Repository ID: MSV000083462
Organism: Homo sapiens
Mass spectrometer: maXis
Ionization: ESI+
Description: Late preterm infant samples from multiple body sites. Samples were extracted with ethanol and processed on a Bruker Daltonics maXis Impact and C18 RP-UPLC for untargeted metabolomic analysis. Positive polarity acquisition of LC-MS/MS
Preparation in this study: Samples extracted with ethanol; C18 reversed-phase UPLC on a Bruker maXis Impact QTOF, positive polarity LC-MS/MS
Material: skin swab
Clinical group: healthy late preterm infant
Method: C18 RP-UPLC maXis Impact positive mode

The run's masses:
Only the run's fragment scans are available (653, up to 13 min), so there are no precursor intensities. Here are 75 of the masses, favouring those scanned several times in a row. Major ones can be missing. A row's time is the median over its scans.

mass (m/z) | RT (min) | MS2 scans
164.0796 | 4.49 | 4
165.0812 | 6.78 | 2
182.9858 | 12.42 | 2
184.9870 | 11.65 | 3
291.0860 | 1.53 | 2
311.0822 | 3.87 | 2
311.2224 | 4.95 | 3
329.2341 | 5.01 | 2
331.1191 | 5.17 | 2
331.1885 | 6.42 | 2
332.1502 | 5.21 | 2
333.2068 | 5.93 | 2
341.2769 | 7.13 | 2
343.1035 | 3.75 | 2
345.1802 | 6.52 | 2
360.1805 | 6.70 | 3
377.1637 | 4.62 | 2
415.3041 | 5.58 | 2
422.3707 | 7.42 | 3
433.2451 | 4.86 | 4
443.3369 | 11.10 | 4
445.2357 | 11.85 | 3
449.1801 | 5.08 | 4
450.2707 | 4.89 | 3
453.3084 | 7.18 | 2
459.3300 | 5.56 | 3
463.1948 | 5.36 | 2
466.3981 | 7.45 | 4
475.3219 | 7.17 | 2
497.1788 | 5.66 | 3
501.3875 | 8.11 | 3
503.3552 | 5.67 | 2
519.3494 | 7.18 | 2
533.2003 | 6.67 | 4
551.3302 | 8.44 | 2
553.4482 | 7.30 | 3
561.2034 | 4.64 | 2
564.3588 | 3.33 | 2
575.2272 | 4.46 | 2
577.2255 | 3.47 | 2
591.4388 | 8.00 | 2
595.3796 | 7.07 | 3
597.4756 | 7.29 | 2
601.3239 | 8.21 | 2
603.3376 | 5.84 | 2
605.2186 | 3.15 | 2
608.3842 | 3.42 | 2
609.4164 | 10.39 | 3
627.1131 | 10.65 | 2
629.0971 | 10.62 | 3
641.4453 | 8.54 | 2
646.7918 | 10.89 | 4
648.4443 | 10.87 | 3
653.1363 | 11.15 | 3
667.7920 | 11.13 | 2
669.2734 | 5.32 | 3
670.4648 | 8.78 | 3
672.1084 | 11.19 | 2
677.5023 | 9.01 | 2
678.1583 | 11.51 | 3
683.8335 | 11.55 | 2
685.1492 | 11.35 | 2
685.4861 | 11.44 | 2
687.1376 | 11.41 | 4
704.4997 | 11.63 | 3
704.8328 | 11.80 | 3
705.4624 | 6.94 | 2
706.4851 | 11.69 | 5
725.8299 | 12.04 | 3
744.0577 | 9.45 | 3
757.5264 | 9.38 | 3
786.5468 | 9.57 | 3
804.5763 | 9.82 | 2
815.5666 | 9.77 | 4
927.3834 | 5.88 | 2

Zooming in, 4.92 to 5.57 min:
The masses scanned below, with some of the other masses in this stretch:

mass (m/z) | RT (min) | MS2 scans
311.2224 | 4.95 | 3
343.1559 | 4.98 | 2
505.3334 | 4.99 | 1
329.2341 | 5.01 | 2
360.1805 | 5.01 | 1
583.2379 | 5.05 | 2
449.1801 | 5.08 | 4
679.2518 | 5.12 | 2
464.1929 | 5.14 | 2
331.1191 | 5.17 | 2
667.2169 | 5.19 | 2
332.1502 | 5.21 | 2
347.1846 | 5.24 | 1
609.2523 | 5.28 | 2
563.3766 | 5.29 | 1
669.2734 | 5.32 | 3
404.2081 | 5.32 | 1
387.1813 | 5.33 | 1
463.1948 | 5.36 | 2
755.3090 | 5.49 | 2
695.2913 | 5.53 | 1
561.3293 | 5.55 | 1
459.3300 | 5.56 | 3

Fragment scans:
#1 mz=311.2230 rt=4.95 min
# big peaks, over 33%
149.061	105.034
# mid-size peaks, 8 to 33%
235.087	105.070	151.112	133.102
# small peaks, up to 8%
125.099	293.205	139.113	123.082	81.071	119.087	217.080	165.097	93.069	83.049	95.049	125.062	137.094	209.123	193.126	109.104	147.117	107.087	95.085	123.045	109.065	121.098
C18H31O4+; most likely C18H30O4 as [M+H]+. No structure assigned. Estimated probability 0.74.
Peaks:
- 151.112 C10H15O+
- 149.061 C9H9O2+
- 147.117 C11H15+
- 139.113 C9H15O+
- 133.102 C10H13+
- 125.062 C7H9O2+
- 123.082 C8H11O+
- 123.045 C7H7O2+
- 119.087 C9H11+
- 109.065 C7H9O+
- 107.087 C8H11+
- 105.070 C8H9+
- 105.034 C7H5O+
- 95.085 C7H11+
- 95.049 C6H7O+
- 93.069 C7H9+
- 83.049 C5H7O+
- 81.071 C6H9+

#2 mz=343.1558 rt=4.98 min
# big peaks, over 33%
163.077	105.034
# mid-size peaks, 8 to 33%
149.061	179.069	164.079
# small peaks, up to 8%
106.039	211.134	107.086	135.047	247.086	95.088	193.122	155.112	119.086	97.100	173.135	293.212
Tentatively Di(propylene glycol) dibenzoate, CC(COCC(C)OC(=O)c1ccccc1)OC(=O)c1ccccc1 (C20H22O5, [M+H]+). Estimated probability 0.59. Likely class: Benzene and substituted derivatives.
Ranked candidates for C20H22O5 [M+H]+:
- Di(propylene glycol) dibenzoate, CC(COCC(C)OC(=O)c1ccccc1)OC(=O)c1ccccc1, p=59%
- 2-(2-benzoyloxypropoxy)propyl benzoate, CC(COC(=O)c1ccccc1)OCC(C)OC(=O)c1ccccc1, p=11%
- 3-(3-benzoyloxypropoxy)propyl benzoate, O=C(OCCCOCCCOC(=O)c1ccccc1)c1ccccc1, p=10%
- 2-(1-benzoyloxypropan-2-yloxy)propyl benzoate, CC(COC(=O)c1ccccc1)OC(C)COC(=O)c1ccccc1, p=9%
- not listed, p=11%
Peaks:
- 211.134 C12H19O3+
- 193.122 C12H17O2+
- 179.069 C10H11O3+
- 163.077 C10H11O2+
- 149.061 C9H9O2+
- 119.086 C9H11+
- 107.086 C8H11+
- 105.034 C7H5O+
- 95.088 C7H11+

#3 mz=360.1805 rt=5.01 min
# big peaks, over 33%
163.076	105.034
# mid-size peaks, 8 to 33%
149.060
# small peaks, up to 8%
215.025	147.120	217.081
Tentatively Di(propylene glycol) dibenzoate, CC(COCC(C)OC(=O)c1ccccc1)OC(=O)c1ccccc1 (C20H22O5, [M+NH4]+). Estimated probability 0.61. Likely class: Benzene and substituted derivatives.
Ranked candidates for C20H22O5 [M+NH4]+:
- Di(propylene glycol) dibenzoate, CC(COCC(C)OC(=O)c1ccccc1)OC(=O)c1ccccc1, p=61%
- 2-(2-benzoyloxypropoxy)propyl benzoate, CC(COC(=O)c1ccccc1)OCC(C)OC(=O)c1ccccc1, p=14%
- 2-(1-benzoyloxypropan-2-yloxy)propyl benzoate, CC(COC(=O)c1ccccc1)OC(C)COC(=O)c1ccccc1, p=6%
- 3-(3-benzoyloxypropoxy)propyl benzoate, O=C(OCCCOCCCOC(=O)c1ccccc1)c1ccccc1, p=4%
- not listed, p=15%
Peaks:
- 163.076 C10H11O2+
- 149.060 C9H9O2+
- 105.034 C7H5O+

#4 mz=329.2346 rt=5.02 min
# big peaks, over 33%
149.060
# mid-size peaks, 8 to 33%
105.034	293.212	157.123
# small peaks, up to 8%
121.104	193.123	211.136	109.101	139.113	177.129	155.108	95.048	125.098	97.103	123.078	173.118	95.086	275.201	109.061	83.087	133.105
Tentatively the lipid FA 18:2;O3 (C18H32O5, [M+H]+). Estimated probability 0.56.
Peaks:
- 293.212 C18H29O3+ (loss of 2 H2O)
- 157.123 C9H17O2+
- 149.060 C9H9O2+
- 139.113 C9H15O+
- 109.101 C8H13+
- 105.034 C7H5O+

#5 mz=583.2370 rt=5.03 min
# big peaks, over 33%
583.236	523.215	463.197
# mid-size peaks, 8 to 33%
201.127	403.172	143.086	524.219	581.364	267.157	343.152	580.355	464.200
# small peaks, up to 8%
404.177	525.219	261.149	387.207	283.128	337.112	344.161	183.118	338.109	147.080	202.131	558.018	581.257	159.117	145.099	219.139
Best ion formula, uncertain: C26H40NaO13+. Estimated probability 0.58.
Peaks:
- 583.236 C26H40NaO13+ precursor
- 523.215 C24H36NaO11+ (loss of C2H4O2)
- 403.172 C20H28NaO7+
- 343.152 C18H24NaO5+
- 283.128 C16H20NaO3+
- 219.139 C14H19O2+
- 183.118 C14H15+
- 159.117 C12H15+
- 143.086 C11H11+

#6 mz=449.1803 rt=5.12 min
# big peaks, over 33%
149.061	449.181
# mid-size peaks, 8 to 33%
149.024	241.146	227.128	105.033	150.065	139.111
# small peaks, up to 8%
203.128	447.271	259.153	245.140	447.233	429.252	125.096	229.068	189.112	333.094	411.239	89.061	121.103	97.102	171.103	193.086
Best ion formula, uncertain: C21H30NaO9+. A better scan would help confirm this. Estimated probability 0.86.
Peaks:
- 449.181 C21H30NaO9+ precursor
- 333.094 C15H18NaO7+
- 245.140 C12H21O5+
- 241.146 C13H21O4+
- 229.068 C8H14NaO6+
- 203.128 C10H19O4+
- 189.112 C9H17O4+
- 149.061 C9H9O2+
- 149.024 C8H5O3+
- 125.096 C8H13O+
- 121.103 C9H13+
- 89.061 C4H9O2+

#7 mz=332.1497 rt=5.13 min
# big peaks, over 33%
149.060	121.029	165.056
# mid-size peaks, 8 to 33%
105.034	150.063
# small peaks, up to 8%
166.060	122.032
[M+NH4]+ of C18H18O5, probably Diethylene glycol dibenzoate, O=C(OCCOCCOC(=O)c1ccccc1)c1ccccc1. Estimated probability 0.85. Likely class: Benzene and substituted derivatives. A better scan would help confirm this.
Ranked candidates for C18H18O5 [M+NH4]+:
- Diethylene glycol dibenzoate, O=C(OCCOCCOC(=O)c1ccccc1)c1ccccc1, p=85%
- not listed, p=15%
Peaks:
- 165.056 C9H9O3+ (*OCCOC(=O)c1ccccc1)
- 149.060 C9H9O2+ (*CCOC(=O)c1ccccc1)
- 121.029 C7H5O2+ (*OC(=O)c1ccccc1)
- 105.034 C7H5O+ benzoyl

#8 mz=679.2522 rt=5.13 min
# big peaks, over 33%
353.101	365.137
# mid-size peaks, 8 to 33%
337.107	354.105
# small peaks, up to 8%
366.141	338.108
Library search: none. Formula candidates: C40H39O10+, score 0.13.

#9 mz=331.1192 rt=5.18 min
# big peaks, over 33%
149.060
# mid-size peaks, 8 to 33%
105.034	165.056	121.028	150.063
C18H19O6+; most likely C18H18O6 as [M+H]+. No structure assigned. Estimated probability 0.92. Likely class: Benzene and substituted derivatives. A better scan would help confirm this.
Ranked candidates for C18H18O6 [M+H]+:
- O=C(OCCOCCOC(=O)c1ccc(O)cc1)c1ccccc1 (in silico), p=15%
- O=C(OCCOCCOC(=O)c1ccccc1O)c1ccccc1 (in silico), p=6%
- not listed, p=79%
Peaks:
- 165.056 C9H9O3+
- 149.060 C9H9O2+
- 121.028 C7H5O2+
- 105.034 C7H5O+

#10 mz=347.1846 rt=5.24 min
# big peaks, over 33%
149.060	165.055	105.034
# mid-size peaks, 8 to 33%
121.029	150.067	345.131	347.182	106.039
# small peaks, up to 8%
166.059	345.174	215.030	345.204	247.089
Best ion formula, uncertain: C18H28NaO5+. This ion alone may not settle the call. Estimated probability 0.65.
Peaks:
- 347.182 C18H28NaO5+ precursor
- 165.055 C9H9O3+
- 149.060 C9H9O2+
- 121.029 C7H5O2+
- 105.034 C7H5O+

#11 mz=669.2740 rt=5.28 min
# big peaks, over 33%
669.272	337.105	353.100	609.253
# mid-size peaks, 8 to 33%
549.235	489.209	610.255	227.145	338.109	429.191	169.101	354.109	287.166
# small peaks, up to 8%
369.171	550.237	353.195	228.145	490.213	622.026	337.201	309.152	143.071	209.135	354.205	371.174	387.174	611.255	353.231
Best ion formula, uncertain: C30H46NaO15+. Estimated probability 0.69.
Peaks:
- 669.272 C30H46NaO15+ precursor
- 609.253 C28H42NaO13+ (loss of C2H4O2)
- 489.209 C24H34NaO9+
- 429.191 C22H30NaO7+
- 387.174 C20H28NaO6+
- 371.174 C18H27O8+
- 369.171 C20H26NaO5+
- 287.166 C18H23O3+
- 227.145 C16H19O+
- 209.135 C16H17+
- 169.101 C13H13+
- 143.071 C7H11O3+

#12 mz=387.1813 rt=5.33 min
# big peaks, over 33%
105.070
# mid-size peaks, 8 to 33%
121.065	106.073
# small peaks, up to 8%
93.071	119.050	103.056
Tentatively Cc1ccc(C2OC3COC(c4ccc(C)cc4)OC3C(C(O)CO)O2)cc1 (C22H26O6, [M+H]+). Estimated probability 0.51.
Ranked candidates for C22H26O6 [M+H]+:
- Cc1ccc(C2OC3COC(c4ccc(C)cc4)OC3C(C(O)CO)O2)cc1, p=51%
- Cc1ccc(C2OCC(C3OC(c4ccc(C)cc4)OC3C(O)CO)O2)cc1, p=5%
- Cc1ccc(C2OCC(C(O)C(O)C3COC(c4ccc(C)cc4)O3)O2)cc1, p=4%
- not listed, p=40%
Peaks:
- 121.065 C8H9O+
- 119.050 C8H7O+
- 105.070 C8H9+
- 93.071 C7H9+

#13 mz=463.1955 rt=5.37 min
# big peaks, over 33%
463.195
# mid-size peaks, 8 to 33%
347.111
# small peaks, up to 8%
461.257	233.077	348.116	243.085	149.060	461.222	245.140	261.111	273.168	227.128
Best ion formula, uncertain: C22H32NaO9+. A better scan would help confirm this. Estimated probability 0.78.
Peaks:
- 463.195 C22H32NaO9+ precursor
- 347.111 C16H20NaO7+
- 245.140 C12H21O5+
- 233.077 C11H14NaO4+
- 149.060 C9H9O2+

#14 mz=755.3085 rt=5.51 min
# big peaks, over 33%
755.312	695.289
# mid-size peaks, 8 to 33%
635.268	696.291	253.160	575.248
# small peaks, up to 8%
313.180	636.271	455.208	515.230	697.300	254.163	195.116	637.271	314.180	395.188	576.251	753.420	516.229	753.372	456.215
Best ion formula, uncertain: C34H52NaO17+. Estimated probability 0.67.
Peaks:
- 755.312 C34H52NaO17+ precursor
- 695.289 C32H48NaO15+ (loss of C2H4O2)
- 575.248 C28H40NaO11+
- 253.160 C18H21O+

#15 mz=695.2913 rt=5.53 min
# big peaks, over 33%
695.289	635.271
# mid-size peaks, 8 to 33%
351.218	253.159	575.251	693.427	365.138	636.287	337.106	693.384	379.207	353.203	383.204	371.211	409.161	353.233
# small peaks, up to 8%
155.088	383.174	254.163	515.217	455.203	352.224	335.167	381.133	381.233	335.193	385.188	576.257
C32H48NaO15+; most likely C32H48O15 as [M+Na]+. No structure assigned. Estimated probability 0.77.
Peaks:
- 695.289 C32H48NaO15+ precursor
- 455.203 C24H32NaO7+
- 409.161 C22H26NaO6+
- 383.174 C19H27O8+
- 371.211 C19H31O7+

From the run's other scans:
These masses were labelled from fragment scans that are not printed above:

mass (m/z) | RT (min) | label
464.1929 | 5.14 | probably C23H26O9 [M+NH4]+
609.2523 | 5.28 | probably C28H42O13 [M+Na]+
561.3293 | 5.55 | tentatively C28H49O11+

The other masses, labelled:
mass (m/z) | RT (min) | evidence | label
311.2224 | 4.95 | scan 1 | probably C18H30O4 [M+H]+
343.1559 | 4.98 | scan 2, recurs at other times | tentatively Di(propylene glycol) dibenzoate, C20H22O5 [M+H]+, usually a lab contaminant (perhaps background, or a peak's tail)
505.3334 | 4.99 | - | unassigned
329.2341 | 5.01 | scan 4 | tentatively FA 18:2;O3, C18H32O5 [M+H]+
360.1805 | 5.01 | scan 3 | tentatively Di(propylene glycol) dibenzoate, C20H22O5 [M+NH4]+, usually a lab contaminant
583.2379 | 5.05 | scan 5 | tentatively C26H40NaO13+
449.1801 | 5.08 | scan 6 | tentatively C21H30NaO9+
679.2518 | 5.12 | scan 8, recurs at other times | unassigned (perhaps background, or a peak's tail)
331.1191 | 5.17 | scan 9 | probably C18H18O6 [M+H]+
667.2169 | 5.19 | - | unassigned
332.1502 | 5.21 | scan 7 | likely Diethylene glycol dibenzoate, C18H18O5 [M+NH4]+, usually a lab contaminant
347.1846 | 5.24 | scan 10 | tentatively C18H28NaO5+
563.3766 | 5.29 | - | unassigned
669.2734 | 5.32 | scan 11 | tentatively C30H46NaO15+
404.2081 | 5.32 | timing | probably [M+NH4]+ of the molecule that gives 387.1813 (C22H26O6)
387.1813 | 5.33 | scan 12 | tentatively Cc1ccc(C2OC3COC(c4ccc(C)cc4)OC3C(C(O)CO)O2)cc1, C22H26O6 [M+H]+
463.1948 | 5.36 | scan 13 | tentatively C22H32NaO9+
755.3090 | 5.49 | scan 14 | tentatively C34H52NaO17+
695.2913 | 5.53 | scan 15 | probably C32H48O15 [M+Na]+
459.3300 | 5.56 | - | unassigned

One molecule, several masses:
- At 5.33 min, 2 masses probably come from one molecule, tentatively Cc1ccc(C2OC3COC(c4ccc(C)cc4)OC3C(C(O)CO)O2)cc1 (C22H26O6): 387.1813 [M+H]+ and 404.2081 [M+NH4]+.